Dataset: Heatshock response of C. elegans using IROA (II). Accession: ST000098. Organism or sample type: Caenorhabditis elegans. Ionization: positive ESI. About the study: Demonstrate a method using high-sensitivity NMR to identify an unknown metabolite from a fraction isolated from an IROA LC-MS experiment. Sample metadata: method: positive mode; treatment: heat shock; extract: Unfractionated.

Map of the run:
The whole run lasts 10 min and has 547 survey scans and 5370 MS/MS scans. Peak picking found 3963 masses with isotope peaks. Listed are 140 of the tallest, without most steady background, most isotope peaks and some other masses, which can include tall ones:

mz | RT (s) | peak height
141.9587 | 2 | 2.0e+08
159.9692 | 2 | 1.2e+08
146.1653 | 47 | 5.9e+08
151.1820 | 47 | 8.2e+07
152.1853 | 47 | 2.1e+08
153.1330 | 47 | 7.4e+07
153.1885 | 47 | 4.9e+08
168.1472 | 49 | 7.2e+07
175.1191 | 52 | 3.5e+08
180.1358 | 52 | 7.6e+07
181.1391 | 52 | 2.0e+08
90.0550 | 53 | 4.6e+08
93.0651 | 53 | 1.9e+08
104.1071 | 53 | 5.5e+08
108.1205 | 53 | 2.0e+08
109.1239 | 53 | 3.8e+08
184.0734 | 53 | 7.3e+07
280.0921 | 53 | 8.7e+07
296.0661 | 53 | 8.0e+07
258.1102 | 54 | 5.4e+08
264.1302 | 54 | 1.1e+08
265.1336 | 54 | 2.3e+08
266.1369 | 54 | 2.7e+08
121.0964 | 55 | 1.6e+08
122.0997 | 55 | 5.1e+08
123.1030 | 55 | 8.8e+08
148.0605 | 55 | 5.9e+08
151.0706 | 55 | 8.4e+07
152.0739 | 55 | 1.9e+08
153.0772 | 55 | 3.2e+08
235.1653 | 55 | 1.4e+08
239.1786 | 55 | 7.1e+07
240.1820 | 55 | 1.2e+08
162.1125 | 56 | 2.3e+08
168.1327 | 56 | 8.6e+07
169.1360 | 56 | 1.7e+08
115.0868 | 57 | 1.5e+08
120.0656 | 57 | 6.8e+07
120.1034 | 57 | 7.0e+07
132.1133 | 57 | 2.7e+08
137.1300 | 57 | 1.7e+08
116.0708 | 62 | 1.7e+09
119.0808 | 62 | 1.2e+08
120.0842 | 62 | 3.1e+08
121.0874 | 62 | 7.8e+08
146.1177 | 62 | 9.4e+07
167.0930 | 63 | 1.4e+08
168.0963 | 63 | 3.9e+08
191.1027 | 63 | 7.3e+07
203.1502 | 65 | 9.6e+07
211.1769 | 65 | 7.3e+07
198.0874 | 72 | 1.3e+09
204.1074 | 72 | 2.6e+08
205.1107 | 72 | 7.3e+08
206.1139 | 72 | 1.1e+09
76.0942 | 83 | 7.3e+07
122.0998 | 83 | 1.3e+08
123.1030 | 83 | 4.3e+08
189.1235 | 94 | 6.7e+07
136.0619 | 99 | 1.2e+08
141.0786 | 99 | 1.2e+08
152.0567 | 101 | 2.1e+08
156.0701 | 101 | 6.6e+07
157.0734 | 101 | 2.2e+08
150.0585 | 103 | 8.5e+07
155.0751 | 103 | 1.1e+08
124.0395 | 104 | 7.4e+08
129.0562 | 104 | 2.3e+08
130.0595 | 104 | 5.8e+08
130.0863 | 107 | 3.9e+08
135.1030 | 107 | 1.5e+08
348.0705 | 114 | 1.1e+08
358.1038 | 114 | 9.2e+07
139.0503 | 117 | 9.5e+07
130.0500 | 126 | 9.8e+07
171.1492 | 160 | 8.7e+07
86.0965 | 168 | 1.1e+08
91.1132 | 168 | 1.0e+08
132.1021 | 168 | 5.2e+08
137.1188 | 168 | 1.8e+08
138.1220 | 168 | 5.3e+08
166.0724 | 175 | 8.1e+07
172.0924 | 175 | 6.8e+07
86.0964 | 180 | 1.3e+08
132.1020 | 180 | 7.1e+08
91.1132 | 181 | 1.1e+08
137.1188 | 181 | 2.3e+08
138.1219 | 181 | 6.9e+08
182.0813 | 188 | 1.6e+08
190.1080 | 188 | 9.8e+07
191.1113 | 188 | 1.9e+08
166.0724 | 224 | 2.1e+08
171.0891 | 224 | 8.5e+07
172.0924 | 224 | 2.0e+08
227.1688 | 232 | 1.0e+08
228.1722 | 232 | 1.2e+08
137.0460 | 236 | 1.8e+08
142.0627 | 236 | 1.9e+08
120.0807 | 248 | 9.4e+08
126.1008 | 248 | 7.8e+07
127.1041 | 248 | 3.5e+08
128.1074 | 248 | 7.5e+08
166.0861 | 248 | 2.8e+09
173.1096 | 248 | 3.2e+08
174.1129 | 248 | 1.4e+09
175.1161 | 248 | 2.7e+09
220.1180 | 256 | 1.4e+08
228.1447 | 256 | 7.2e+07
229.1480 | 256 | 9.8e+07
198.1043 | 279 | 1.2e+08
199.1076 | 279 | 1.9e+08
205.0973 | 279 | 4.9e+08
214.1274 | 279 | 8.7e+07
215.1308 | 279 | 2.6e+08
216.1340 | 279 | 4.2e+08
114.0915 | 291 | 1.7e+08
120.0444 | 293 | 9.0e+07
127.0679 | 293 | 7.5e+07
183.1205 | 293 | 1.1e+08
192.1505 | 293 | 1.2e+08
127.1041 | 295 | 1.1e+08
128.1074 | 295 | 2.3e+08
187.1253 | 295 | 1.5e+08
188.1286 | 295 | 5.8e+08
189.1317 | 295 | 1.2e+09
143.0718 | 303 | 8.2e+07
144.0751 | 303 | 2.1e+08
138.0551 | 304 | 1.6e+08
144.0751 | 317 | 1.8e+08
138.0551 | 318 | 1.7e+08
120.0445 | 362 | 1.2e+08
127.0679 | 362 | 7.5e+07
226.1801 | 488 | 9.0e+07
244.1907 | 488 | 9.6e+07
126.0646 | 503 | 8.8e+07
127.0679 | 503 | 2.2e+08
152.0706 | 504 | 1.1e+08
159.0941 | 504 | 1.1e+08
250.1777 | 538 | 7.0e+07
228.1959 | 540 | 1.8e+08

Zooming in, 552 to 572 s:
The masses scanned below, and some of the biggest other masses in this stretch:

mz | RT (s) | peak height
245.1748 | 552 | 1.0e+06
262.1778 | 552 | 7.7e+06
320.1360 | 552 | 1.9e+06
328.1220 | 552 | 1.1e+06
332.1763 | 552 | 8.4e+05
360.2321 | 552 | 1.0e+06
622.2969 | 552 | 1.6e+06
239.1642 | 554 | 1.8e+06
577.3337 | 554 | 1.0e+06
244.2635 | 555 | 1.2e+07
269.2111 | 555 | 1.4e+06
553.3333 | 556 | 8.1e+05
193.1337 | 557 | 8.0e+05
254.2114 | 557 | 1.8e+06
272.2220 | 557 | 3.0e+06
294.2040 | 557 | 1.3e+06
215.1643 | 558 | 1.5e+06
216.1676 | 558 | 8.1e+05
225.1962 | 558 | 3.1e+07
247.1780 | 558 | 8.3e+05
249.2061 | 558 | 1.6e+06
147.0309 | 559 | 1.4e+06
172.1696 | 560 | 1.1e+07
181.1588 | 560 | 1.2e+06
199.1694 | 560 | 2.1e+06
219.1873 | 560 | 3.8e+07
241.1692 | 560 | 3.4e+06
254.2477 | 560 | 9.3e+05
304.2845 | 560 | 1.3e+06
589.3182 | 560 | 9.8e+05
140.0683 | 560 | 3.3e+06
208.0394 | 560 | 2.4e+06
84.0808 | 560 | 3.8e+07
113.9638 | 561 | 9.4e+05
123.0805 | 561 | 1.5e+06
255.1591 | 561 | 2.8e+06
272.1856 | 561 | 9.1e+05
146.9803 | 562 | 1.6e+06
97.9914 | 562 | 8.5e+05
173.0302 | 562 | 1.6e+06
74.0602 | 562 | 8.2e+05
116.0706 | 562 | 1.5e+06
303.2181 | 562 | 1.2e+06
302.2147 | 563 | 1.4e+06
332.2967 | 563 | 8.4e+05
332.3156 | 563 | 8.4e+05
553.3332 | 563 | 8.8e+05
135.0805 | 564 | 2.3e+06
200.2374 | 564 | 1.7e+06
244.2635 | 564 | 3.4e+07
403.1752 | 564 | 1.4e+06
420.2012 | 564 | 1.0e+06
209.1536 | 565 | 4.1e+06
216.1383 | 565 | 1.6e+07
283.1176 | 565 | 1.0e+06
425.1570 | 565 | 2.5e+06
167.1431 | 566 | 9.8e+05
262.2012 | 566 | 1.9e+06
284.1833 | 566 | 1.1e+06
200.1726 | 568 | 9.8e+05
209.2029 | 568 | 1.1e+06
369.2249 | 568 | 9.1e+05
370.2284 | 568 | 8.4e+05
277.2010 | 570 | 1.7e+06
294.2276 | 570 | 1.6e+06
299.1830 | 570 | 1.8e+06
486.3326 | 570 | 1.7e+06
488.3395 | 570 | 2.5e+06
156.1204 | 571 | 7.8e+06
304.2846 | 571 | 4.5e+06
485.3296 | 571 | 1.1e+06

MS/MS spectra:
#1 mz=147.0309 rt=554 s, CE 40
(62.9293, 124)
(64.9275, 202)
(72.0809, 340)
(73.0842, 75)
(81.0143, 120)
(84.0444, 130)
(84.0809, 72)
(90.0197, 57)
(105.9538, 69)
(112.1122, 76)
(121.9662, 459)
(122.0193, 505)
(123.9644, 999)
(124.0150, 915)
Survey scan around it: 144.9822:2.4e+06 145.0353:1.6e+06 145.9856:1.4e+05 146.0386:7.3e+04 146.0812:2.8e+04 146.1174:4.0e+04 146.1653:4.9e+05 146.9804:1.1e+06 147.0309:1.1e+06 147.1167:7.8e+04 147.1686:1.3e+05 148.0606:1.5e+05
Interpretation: Likely inorganic or metal-containing ion. (p = 0.80) The spectrum may be mixed.

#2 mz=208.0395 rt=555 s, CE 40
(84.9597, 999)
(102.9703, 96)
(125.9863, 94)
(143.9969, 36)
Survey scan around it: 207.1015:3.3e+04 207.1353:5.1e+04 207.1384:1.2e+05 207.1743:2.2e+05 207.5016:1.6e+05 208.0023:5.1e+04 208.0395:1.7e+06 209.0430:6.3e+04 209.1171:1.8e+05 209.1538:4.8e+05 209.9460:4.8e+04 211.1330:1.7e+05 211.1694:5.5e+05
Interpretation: Likely inorganic or metal-containing ion. (p = 0.80)

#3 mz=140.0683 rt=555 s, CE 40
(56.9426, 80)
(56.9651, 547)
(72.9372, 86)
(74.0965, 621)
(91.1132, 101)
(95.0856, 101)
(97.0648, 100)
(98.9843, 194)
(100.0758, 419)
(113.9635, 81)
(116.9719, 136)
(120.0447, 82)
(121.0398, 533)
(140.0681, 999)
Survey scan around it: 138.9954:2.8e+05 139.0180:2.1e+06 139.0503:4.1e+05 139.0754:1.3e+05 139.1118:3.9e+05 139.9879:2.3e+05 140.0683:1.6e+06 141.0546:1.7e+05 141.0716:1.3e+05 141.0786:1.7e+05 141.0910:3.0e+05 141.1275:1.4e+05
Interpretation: Ion formula C5H11NNaO2+; adduct and structure open. This ion alone may not settle the call. Some main peaks are unassigned, so the spectrum may be mixed.

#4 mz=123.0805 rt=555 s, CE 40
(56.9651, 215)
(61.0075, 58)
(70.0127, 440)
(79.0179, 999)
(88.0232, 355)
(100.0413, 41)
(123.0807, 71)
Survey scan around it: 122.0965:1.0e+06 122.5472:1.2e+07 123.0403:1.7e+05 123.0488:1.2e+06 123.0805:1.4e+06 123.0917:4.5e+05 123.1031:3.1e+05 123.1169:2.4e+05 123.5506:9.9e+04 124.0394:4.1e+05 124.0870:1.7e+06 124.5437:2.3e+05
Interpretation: Likely formula C8H10O ([M+H]+, ion C8H11O+). Some main peaks are unassigned, so the spectrum may be mixed. The spectrum may be mixed.

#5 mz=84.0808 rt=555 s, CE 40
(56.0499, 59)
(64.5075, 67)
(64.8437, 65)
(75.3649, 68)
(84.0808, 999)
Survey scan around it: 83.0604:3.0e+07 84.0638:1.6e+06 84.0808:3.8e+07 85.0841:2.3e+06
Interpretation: Ion formula C5H10N+; adduct and structure open. A better scan would help confirm this.

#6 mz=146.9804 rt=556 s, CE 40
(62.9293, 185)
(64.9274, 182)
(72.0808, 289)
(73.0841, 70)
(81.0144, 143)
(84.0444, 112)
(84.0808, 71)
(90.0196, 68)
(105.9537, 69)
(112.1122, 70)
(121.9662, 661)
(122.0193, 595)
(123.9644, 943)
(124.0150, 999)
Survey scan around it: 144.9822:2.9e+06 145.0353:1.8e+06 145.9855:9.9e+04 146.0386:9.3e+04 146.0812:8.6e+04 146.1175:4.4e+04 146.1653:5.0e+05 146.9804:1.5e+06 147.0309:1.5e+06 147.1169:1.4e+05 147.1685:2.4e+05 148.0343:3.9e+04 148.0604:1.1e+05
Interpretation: Formula: undetermined. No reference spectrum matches. The spectrum may be mixed.

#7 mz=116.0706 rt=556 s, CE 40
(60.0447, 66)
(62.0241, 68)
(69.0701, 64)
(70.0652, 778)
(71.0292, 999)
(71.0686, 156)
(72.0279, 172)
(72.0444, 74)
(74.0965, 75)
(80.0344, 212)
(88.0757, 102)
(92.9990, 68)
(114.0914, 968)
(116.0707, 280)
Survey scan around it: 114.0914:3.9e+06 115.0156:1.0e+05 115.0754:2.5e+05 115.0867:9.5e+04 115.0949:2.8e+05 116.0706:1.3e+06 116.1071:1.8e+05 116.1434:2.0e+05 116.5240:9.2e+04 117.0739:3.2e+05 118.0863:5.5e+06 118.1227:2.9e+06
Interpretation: Neutral losses: CO to 88.0757, CH2O2 to 70.0652. Low-mass fragments fit 88.0757 C4H10NO+, 72.0444 C3H6NO+, 70.0652 C4H8N+, 69.0701 C5H9+, 60.0447 C2H6NO+. Commonly read as 70.0652 (proline immonium), though other structures fit. Formula: undetermined. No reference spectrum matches.

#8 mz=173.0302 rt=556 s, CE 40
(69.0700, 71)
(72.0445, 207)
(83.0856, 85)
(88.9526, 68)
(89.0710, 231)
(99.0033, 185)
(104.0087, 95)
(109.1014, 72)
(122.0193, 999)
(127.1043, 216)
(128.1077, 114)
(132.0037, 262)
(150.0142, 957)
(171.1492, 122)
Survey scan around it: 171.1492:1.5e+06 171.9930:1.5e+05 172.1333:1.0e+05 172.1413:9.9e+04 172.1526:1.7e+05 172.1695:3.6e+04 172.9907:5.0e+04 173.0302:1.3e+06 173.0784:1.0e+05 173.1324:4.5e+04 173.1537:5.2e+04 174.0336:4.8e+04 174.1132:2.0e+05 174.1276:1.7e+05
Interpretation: Formula: undetermined. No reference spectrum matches.

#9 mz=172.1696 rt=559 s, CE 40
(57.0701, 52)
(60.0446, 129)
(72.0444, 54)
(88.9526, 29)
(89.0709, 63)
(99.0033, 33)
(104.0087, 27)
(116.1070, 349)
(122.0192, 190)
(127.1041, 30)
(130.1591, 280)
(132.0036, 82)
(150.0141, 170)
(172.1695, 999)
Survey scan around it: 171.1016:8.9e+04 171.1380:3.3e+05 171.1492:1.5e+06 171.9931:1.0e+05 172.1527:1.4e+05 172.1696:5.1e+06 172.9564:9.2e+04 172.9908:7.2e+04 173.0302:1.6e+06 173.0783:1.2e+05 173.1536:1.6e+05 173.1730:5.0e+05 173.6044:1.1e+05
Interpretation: Likely formula C10H21NO ([M+H]+, ion C10H22NO+). The call may need more than this one scan. (p = 0.70).
Assigned peaks:
- 57.0701 C4H9+ (C6H13NO lost)
- 60.0446 C2H6NO+ (C8H16 lost)
- 72.0444 C3H6NO+ (C7H16 lost)
- 116.1070 C6H14NO+ (C4H8 lost)
- 130.1591 C8H20N+ (C2H2O lost)
- 172.1695 precursor
Candidates for C10H21NO [M+H]+, with the chance of each:
- 0.36 N,N-Dibutylacetamide, CCCCN(CCCC)C(C)=O
- 0.64 not listed

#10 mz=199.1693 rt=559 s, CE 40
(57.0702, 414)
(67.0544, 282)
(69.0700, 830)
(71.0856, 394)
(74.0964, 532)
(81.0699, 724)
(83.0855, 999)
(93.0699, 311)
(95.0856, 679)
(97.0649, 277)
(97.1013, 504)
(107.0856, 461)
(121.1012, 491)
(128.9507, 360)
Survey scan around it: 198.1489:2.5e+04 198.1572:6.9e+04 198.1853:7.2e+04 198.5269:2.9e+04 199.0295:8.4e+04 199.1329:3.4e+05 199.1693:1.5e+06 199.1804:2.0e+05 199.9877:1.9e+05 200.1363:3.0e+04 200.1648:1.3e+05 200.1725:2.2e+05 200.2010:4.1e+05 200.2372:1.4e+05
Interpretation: Ion formula C12H23O2+; adduct and structure open. (p = 1.00).
Assigned peaks:
- 57.0702 C4H9+ (C8H14O2 lost)
- 67.0544 C5H7+ (C7H16O2 lost)
- 69.0700 C5H9+ (C7H14O2 lost)
- 71.0856 C5H11+ (C7H12O2 lost)
- 81.0699 C6H9+ (C6H14O2 lost)
- 83.0855 C6H11+ (C6H12O2 lost)
- 93.0699 C7H9+
- 95.0856 C7H11+ (C5H12O2 lost)
- 97.0649 C6H9O+ (C6H14O lost)
- 97.1013 C7H13+ (C5H10O2 lost)
- 107.0856 C8H11+
- 121.1012 C9H13+

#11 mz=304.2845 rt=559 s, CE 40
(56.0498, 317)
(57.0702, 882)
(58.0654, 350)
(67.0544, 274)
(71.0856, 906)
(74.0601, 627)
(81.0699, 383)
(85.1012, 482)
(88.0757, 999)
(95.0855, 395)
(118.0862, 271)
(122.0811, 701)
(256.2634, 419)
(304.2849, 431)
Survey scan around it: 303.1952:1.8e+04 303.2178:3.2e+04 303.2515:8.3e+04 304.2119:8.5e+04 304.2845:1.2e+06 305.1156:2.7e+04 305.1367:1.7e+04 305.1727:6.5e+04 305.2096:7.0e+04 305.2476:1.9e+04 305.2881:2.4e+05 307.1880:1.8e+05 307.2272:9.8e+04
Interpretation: Likely formula C17H37NO3 ([M+H]+, ion C17H38NO3+). (p = 0.77). Class: Organonitrogen compounds.
Assigned peaks:
- 56.0498 C3H6N+
- 57.0702 C4H9+
- 58.0654 C3H8N+
- 67.0544 C5H7+
- 71.0856 C5H11+
- 74.0601 C3H8NO+
- 81.0699 C6H9+
- 85.1012 C6H13+
- 88.0757 C4H10NO+
- 95.0855 C7H11+
- 118.0862 C5H12NO2+ (C12H26O lost)
- 122.0811 C4H12NO3+ (C13H26 lost)
- 256.2634 C16H34NO+ (CH4O2 lost)
- 304.2849 precursor
Candidates for C17H37NO3 [M+H]+, with the chance of each:
- 0.49 N,N-bis(2-hydroxyethyl)tridecan-1-amine oxide, CCCCCCCCCCCCC[N+]([O-])(CCO)CCO
- 0.51 not listed

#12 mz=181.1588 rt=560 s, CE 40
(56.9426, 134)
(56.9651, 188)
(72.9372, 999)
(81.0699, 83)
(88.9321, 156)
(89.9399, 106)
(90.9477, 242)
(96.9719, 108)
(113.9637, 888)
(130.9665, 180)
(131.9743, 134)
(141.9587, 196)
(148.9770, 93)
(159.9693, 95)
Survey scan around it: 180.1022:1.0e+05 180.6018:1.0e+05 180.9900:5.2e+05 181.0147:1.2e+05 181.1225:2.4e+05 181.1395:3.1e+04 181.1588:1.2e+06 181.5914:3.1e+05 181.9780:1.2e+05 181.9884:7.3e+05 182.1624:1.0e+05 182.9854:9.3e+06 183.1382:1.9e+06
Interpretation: Ion formula C12H21O+; adduct and structure open. This ion alone may not settle the call. Some main peaks are unassigned, so the spectrum may be mixed. The spectrum may be mixed.

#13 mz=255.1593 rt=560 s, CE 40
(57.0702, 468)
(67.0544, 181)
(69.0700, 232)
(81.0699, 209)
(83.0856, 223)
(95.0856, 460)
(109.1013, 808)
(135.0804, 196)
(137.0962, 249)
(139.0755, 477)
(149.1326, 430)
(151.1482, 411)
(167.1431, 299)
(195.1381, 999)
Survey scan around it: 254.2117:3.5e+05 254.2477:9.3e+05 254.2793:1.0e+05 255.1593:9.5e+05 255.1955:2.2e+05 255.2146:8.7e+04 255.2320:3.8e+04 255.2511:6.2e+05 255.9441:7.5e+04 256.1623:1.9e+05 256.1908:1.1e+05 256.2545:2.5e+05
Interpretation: Likely formula C14H22O4 ([M+H]+, ion C14H23O4+). (p = 0.87) The spectrum may be mixed.
Assigned peaks:
- 57.0702 C4H9+ (C10H14O4 lost)
- 67.0544 C5H7+ (C9H16O4 lost)
- 69.0700 C5H9+ (C9H14O4 lost)
- 81.0699 C6H9+ (C8H14O4 lost)
- 83.0856 C6H11+ (C8H12O4 lost)
- 95.0856 C7H11+ (C7H12O4 lost)
- 109.1013 C8H13+ (C6H10O4 lost)
- 135.0804 C9H11O+ (C5H12O3 lost)
- 137.0962 C9H13O+ (C5H10O3 lost)
- 139.0755 C8H11O2+ (C6H12O2 lost)
- 149.1326 C11H17+ (C3H6O4 lost)
- 151.1482 C11H19+ (C3H4O4 lost)
- 167.1431 C11H19O+ (C3H4O3 lost)
- 195.1381 C12H19O2+ (C2H4O2 lost)

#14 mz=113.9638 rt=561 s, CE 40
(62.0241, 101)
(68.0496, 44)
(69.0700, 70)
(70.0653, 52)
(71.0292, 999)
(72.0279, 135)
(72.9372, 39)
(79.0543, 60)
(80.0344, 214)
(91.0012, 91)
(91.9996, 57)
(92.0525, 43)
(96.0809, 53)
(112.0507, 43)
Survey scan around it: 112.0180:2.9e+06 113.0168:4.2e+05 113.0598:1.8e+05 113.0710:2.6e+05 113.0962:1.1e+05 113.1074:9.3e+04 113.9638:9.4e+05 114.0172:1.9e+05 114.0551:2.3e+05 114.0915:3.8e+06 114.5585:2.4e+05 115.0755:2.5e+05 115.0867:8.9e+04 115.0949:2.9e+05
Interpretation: Formula: undetermined. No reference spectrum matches. The spectrum may be mixed.

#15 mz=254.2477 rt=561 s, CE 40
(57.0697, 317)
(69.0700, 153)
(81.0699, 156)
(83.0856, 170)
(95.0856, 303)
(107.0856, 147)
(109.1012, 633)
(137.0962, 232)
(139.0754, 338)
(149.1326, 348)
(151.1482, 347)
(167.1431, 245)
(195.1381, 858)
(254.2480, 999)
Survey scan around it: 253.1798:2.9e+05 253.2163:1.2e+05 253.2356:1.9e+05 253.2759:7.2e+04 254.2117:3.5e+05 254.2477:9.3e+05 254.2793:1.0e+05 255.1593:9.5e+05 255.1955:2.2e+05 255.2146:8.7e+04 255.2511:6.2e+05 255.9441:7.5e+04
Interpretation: Low-mass fragments fit 167.1431 C11H19O+, 151.1482 C11H19+, 109.1012 C8H13+, 95.0856 C7H11+, 83.0856 C6H11+, 81.0699 C6H9+, 69.0700 C5H9+, 57.0697 C4H9+. Formula: undetermined. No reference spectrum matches.

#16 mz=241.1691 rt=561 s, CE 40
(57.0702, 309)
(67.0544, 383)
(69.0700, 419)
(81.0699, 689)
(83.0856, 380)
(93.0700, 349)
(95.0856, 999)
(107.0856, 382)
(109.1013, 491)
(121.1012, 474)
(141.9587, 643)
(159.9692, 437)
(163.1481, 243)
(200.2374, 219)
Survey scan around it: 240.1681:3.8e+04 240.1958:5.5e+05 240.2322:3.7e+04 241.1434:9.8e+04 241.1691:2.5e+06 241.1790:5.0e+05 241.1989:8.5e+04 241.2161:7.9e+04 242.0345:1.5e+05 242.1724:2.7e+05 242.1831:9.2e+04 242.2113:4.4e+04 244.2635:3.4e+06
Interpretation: Low-mass fragments fit 163.1481 C12H19+, 121.1012 C9H13+, 109.1013 C8H13+, 107.0856 C8H11+, 95.0856 C7H11+, 93.0700 C7H9+, 83.0856 C6H11+, 81.0699 C6H9+, 69.0700 C5H9+, 67.0544 C5H7+, 57.0702 C4H9+. Formula: undetermined. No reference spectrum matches.

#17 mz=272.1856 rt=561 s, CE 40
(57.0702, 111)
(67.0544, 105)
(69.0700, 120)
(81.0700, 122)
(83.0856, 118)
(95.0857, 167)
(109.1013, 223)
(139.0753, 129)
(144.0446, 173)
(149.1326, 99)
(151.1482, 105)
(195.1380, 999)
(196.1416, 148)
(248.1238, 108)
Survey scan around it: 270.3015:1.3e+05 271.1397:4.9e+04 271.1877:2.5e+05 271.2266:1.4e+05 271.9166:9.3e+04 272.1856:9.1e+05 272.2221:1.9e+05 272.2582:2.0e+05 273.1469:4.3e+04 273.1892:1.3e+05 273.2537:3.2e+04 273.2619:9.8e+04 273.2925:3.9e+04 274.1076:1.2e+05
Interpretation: Elutes with scan 13, and together they fit one molecule, C14H22O4, as [M+H]+ there and [M+NH4]+ here. The ion is then C14H26NO4+.
Assigned peaks:
- 57.0702 C4H9+
- 67.0544 C5H7+
- 69.0700 C5H9+
- 81.0700 C6H9+ (C8H17NO4 lost)
- 83.0856 C6H11+ (C8H15NO4 lost)
- 95.0857 C7H11+ (C7H15NO4 lost)
- 109.1013 C8H13+ (C6H13NO4 lost)
- 139.0753 C8H11O2+ (C6H15NO2 lost)
- 149.1326 C11H17+ (C3H9NO4 lost)
- 151.1482 C11H19+ (C3H7NO4 lost)
- 195.1380 C12H19O2+ (C2H7NO2 lost)

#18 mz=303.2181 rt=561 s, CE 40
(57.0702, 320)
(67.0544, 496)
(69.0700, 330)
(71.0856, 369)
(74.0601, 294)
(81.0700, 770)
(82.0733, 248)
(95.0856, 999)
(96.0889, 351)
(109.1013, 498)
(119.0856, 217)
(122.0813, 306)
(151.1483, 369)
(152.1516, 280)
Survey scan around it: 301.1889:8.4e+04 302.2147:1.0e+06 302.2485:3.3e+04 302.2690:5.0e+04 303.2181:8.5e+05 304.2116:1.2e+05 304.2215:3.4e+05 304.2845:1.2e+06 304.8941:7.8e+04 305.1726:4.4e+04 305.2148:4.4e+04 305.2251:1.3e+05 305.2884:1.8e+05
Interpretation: Low-mass fragments fit 151.1483 C11H19+, 109.1013 C8H13+, 95.0856 C7H11+, 81.0700 C6H9+, 74.0601 C3H8NO+, 71.0856 C5H11+, 69.0700 C5H9+, 67.0544 C5H7+, 57.0702 C4H9+. Ranked ion formulas (unconfirmed): C17H27N4O+ 0.42. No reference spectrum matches.

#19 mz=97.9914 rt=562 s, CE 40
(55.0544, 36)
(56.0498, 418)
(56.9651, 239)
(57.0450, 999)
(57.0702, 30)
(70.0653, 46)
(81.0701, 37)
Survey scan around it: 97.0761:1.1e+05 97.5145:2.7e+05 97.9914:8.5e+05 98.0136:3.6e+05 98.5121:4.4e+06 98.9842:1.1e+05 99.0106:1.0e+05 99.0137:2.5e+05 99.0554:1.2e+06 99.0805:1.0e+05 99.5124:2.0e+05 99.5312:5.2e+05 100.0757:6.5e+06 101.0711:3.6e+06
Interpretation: Formula: undetermined. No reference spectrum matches. The spectrum may be mixed.

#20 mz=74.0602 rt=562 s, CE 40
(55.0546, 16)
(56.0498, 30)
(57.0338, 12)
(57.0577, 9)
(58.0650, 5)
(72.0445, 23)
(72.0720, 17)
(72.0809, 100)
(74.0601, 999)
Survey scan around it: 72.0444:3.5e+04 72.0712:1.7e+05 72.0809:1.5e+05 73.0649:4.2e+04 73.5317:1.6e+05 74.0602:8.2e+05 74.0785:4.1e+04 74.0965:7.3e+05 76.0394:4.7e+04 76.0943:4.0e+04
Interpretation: Likely formula C3H7NO ([M+H]+, ion C3H8NO+). The spectrum may be mixed.

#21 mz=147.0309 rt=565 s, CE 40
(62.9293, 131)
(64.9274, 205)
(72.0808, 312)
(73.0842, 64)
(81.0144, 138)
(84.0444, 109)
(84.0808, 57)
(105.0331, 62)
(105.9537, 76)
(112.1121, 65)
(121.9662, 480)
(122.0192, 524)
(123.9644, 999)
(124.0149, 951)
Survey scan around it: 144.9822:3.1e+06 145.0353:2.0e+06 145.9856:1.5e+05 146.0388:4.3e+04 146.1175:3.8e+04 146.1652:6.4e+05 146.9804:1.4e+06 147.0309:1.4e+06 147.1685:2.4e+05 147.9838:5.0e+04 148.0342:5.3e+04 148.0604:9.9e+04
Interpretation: Likely inorganic or metal-containing ion. (p = 0.80) The spectrum may be mixed.

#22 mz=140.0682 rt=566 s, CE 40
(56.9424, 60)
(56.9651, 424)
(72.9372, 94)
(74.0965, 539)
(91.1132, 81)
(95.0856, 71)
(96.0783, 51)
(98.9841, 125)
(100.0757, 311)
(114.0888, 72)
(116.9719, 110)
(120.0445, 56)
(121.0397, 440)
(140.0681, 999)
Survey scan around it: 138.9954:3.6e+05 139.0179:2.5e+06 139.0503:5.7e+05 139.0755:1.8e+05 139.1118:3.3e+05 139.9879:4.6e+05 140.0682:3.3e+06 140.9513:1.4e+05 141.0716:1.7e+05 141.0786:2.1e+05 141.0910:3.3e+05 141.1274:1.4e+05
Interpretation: Ion formula C5H11NNaO2+; adduct and structure open. This ion alone may not settle the call. Some main peaks are unassigned, so the spectrum may be mixed.

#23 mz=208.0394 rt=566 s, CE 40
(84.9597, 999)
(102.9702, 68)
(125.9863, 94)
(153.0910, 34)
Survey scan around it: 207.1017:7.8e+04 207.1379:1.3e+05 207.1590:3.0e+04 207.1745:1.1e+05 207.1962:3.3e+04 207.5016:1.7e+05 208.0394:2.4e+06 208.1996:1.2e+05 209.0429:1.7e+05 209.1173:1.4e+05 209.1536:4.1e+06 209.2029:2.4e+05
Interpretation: Likely inorganic or metal-containing ion. (p = 0.80)

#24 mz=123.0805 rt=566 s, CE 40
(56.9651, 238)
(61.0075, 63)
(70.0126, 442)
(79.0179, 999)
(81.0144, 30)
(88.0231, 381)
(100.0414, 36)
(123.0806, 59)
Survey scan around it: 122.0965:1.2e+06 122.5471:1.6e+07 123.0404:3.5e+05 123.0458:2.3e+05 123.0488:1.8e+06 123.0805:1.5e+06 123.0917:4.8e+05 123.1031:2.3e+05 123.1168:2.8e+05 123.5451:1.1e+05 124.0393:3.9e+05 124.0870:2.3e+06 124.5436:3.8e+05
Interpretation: Likely formula C8H10O ([M+H]+, ion C8H11O+). Some main peaks are unassigned, so the spectrum may be mixed. The spectrum may be mixed.

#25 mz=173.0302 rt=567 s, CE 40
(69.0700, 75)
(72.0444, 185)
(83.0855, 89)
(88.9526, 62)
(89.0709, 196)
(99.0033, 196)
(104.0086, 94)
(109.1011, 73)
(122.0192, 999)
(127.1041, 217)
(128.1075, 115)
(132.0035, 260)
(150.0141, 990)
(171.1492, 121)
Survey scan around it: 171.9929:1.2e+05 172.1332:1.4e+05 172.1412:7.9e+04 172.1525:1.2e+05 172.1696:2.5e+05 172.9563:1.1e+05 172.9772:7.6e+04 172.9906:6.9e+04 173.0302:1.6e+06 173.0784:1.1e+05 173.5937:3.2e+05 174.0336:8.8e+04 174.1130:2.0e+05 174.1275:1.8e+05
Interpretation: Formula: undetermined. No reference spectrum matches.

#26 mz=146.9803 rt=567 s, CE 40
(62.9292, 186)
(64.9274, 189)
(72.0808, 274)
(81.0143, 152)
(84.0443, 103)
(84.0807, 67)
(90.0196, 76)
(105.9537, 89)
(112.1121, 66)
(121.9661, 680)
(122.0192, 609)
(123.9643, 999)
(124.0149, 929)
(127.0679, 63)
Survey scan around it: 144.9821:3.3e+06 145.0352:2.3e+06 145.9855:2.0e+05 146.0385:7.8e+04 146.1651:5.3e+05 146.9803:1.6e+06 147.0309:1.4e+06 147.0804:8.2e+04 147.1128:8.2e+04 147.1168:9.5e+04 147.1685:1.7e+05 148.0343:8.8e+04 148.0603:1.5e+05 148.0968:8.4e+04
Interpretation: Formula: undetermined. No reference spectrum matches. The spectrum may be mixed.

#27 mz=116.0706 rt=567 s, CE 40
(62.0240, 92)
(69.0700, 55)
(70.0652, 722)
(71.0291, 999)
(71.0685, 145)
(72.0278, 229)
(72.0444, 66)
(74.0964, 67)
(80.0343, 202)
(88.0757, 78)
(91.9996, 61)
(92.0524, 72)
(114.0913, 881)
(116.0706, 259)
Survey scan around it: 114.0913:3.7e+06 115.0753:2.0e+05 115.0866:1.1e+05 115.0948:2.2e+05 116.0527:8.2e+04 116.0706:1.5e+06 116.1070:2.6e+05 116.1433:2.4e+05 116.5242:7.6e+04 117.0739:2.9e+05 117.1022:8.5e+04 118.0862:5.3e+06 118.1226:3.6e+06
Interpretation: Neutral losses: CH2O2 to 70.0652. Low-mass fragments fit 88.0757 C4H10NO+, 72.0444 C3H6NO+, 70.0652 C4H8N+, 69.0700 C5H9+. Commonly read as 70.0652 (proline immonium), though other structures fit. Formula: undetermined. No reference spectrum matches.

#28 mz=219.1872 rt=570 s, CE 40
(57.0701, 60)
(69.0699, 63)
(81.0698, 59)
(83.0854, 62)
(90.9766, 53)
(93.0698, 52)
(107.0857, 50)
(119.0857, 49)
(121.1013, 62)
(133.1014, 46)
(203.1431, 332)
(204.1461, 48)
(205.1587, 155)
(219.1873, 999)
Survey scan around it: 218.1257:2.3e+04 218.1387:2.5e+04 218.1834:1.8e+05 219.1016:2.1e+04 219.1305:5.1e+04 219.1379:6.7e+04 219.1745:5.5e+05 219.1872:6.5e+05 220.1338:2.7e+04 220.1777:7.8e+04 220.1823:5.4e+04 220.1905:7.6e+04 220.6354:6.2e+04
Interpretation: Low-mass fragments fit 133.1014 C10H13+, 121.1013 C9H13+, 119.0857 C9H11+, 107.0857 C8H11+, 93.0698 C7H9+, 83.0854 C6H11+, 81.0698 C6H9+, 69.0699 C5H9+, 57.0701 C4H9+. Formula: undetermined. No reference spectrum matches. The spectrum may be mixed.

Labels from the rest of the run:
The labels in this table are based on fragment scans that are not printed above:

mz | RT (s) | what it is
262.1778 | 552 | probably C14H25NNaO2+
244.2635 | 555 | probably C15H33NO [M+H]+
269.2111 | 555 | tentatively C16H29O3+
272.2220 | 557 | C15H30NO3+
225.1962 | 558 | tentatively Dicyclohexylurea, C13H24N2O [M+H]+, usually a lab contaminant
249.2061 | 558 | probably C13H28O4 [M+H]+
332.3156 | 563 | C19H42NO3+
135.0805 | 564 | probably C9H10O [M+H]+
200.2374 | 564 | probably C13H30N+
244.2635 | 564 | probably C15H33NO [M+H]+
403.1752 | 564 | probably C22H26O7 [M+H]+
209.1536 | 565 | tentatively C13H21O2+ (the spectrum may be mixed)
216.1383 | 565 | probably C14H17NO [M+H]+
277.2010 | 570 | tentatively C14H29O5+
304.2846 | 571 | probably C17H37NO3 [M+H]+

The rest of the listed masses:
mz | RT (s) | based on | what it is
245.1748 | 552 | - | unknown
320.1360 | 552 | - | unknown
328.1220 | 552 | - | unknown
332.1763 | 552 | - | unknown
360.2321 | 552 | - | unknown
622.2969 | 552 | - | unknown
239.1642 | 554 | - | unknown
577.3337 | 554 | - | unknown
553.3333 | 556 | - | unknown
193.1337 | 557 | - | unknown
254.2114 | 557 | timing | probably [M+H-H2O]+ of the molecule that gives 272.2220 (C15H29NO3)
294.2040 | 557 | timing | probably [M+Na]+ of the molecule that gives 272.2220 (C15H29NO3)
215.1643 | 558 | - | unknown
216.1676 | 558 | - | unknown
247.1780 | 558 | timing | probably [M+Na]+ of the molecule that gives 225.1962 (tentatively Dicyclohexylurea), usually a lab contaminant
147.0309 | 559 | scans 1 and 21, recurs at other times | probably an inorganic or metal-containing ion (perhaps background, or a peak's tail)
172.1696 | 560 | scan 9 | probably C10H21NO [M+H]+
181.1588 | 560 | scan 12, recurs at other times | probably C12H21O+ (the spectrum may be mixed) (perhaps background, or a peak's tail)
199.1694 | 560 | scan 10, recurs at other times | C12H23O2+ (perhaps background, or a peak's tail)
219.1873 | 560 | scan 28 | unknown
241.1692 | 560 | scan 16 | unknown
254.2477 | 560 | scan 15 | unknown
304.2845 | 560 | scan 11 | probably C17H37NO3 [M+H]+
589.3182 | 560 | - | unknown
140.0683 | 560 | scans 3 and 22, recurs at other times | probably C5H11NNaO2+ (the spectrum may be mixed) (perhaps background, or a peak's tail)
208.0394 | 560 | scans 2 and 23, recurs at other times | probably an inorganic or metal-containing ion (perhaps background, or a peak's tail)
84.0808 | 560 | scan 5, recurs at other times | probably C5H10N+ (perhaps background, or a peak's tail)
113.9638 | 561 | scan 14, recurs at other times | unknown (perhaps background, or a peak's tail)
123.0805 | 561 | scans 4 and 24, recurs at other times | probably C8H10O [M+H]+ (the spectrum may be mixed) (perhaps background, or a peak's tail)
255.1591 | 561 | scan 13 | probably C14H22O4 [M+H]+ (the spectrum may be mixed)
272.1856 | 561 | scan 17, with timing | probably [M+NH4]+ of the molecule that gives 255.1591 (C14H22O4)
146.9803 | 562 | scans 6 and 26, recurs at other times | unknown (perhaps background, or a peak's tail)
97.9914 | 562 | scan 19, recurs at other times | unknown (perhaps background, or a peak's tail)
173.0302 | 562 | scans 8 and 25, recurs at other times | unknown (perhaps background, or a peak's tail)
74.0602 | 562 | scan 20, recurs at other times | probably C3H7NO [M+H]+ (the spectrum may be mixed) (perhaps background, or a peak's tail)
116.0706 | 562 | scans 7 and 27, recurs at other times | unknown (perhaps background, or a peak's tail)
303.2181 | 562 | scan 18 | unknown
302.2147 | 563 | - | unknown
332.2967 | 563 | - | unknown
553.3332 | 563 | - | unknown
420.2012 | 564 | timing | probably [M+NH4]+ of the molecule that gives 403.1752 (C22H26O7)
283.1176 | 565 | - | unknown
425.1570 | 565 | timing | probably [M+Na]+ of the molecule that gives 403.1752 (C22H26O7)
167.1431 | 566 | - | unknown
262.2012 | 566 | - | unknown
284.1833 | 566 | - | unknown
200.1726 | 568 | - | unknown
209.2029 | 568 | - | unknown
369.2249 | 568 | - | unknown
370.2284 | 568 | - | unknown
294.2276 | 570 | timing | probably [M+NH4]+ of the molecule that gives 277.2010 (tentatively C14H28O5)
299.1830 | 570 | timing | probably [M+Na]+ of the molecule that gives 277.2010 (tentatively C14H28O5)
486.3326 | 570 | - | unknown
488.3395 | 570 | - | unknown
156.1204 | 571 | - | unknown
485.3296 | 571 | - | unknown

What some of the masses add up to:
- At 557 s, 3 masses probably come from one molecule, C15H29NO3: 272.2220 [M+H]+, 294.2040 [M+Na]+ and 254.2114 [M+H-H2O]+.
- At 558 s, 2 masses probably come from one molecule, tentatively Dicyclohexylurea (C13H24N2O), usually a lab contaminant: 225.1962 [M+H]+ and 247.1780 [M+Na]+.
- At 561 s, 2 masses probably come from one molecule, C14H22O4: 255.1591 [M+H]+ and 272.1856 [M+NH4]+.
- At 564 s, 3 masses probably come from one molecule, C22H26O7: 403.1752 [M+H]+, 425.1570 [M+Na]+ and 420.2012 [M+NH4]+.
- At 570 s, 3 masses probably come from one molecule, C14H28O5: 277.2010 [M+H]+, 299.1830 [M+Na]+ and 294.2276 [M+NH4]+.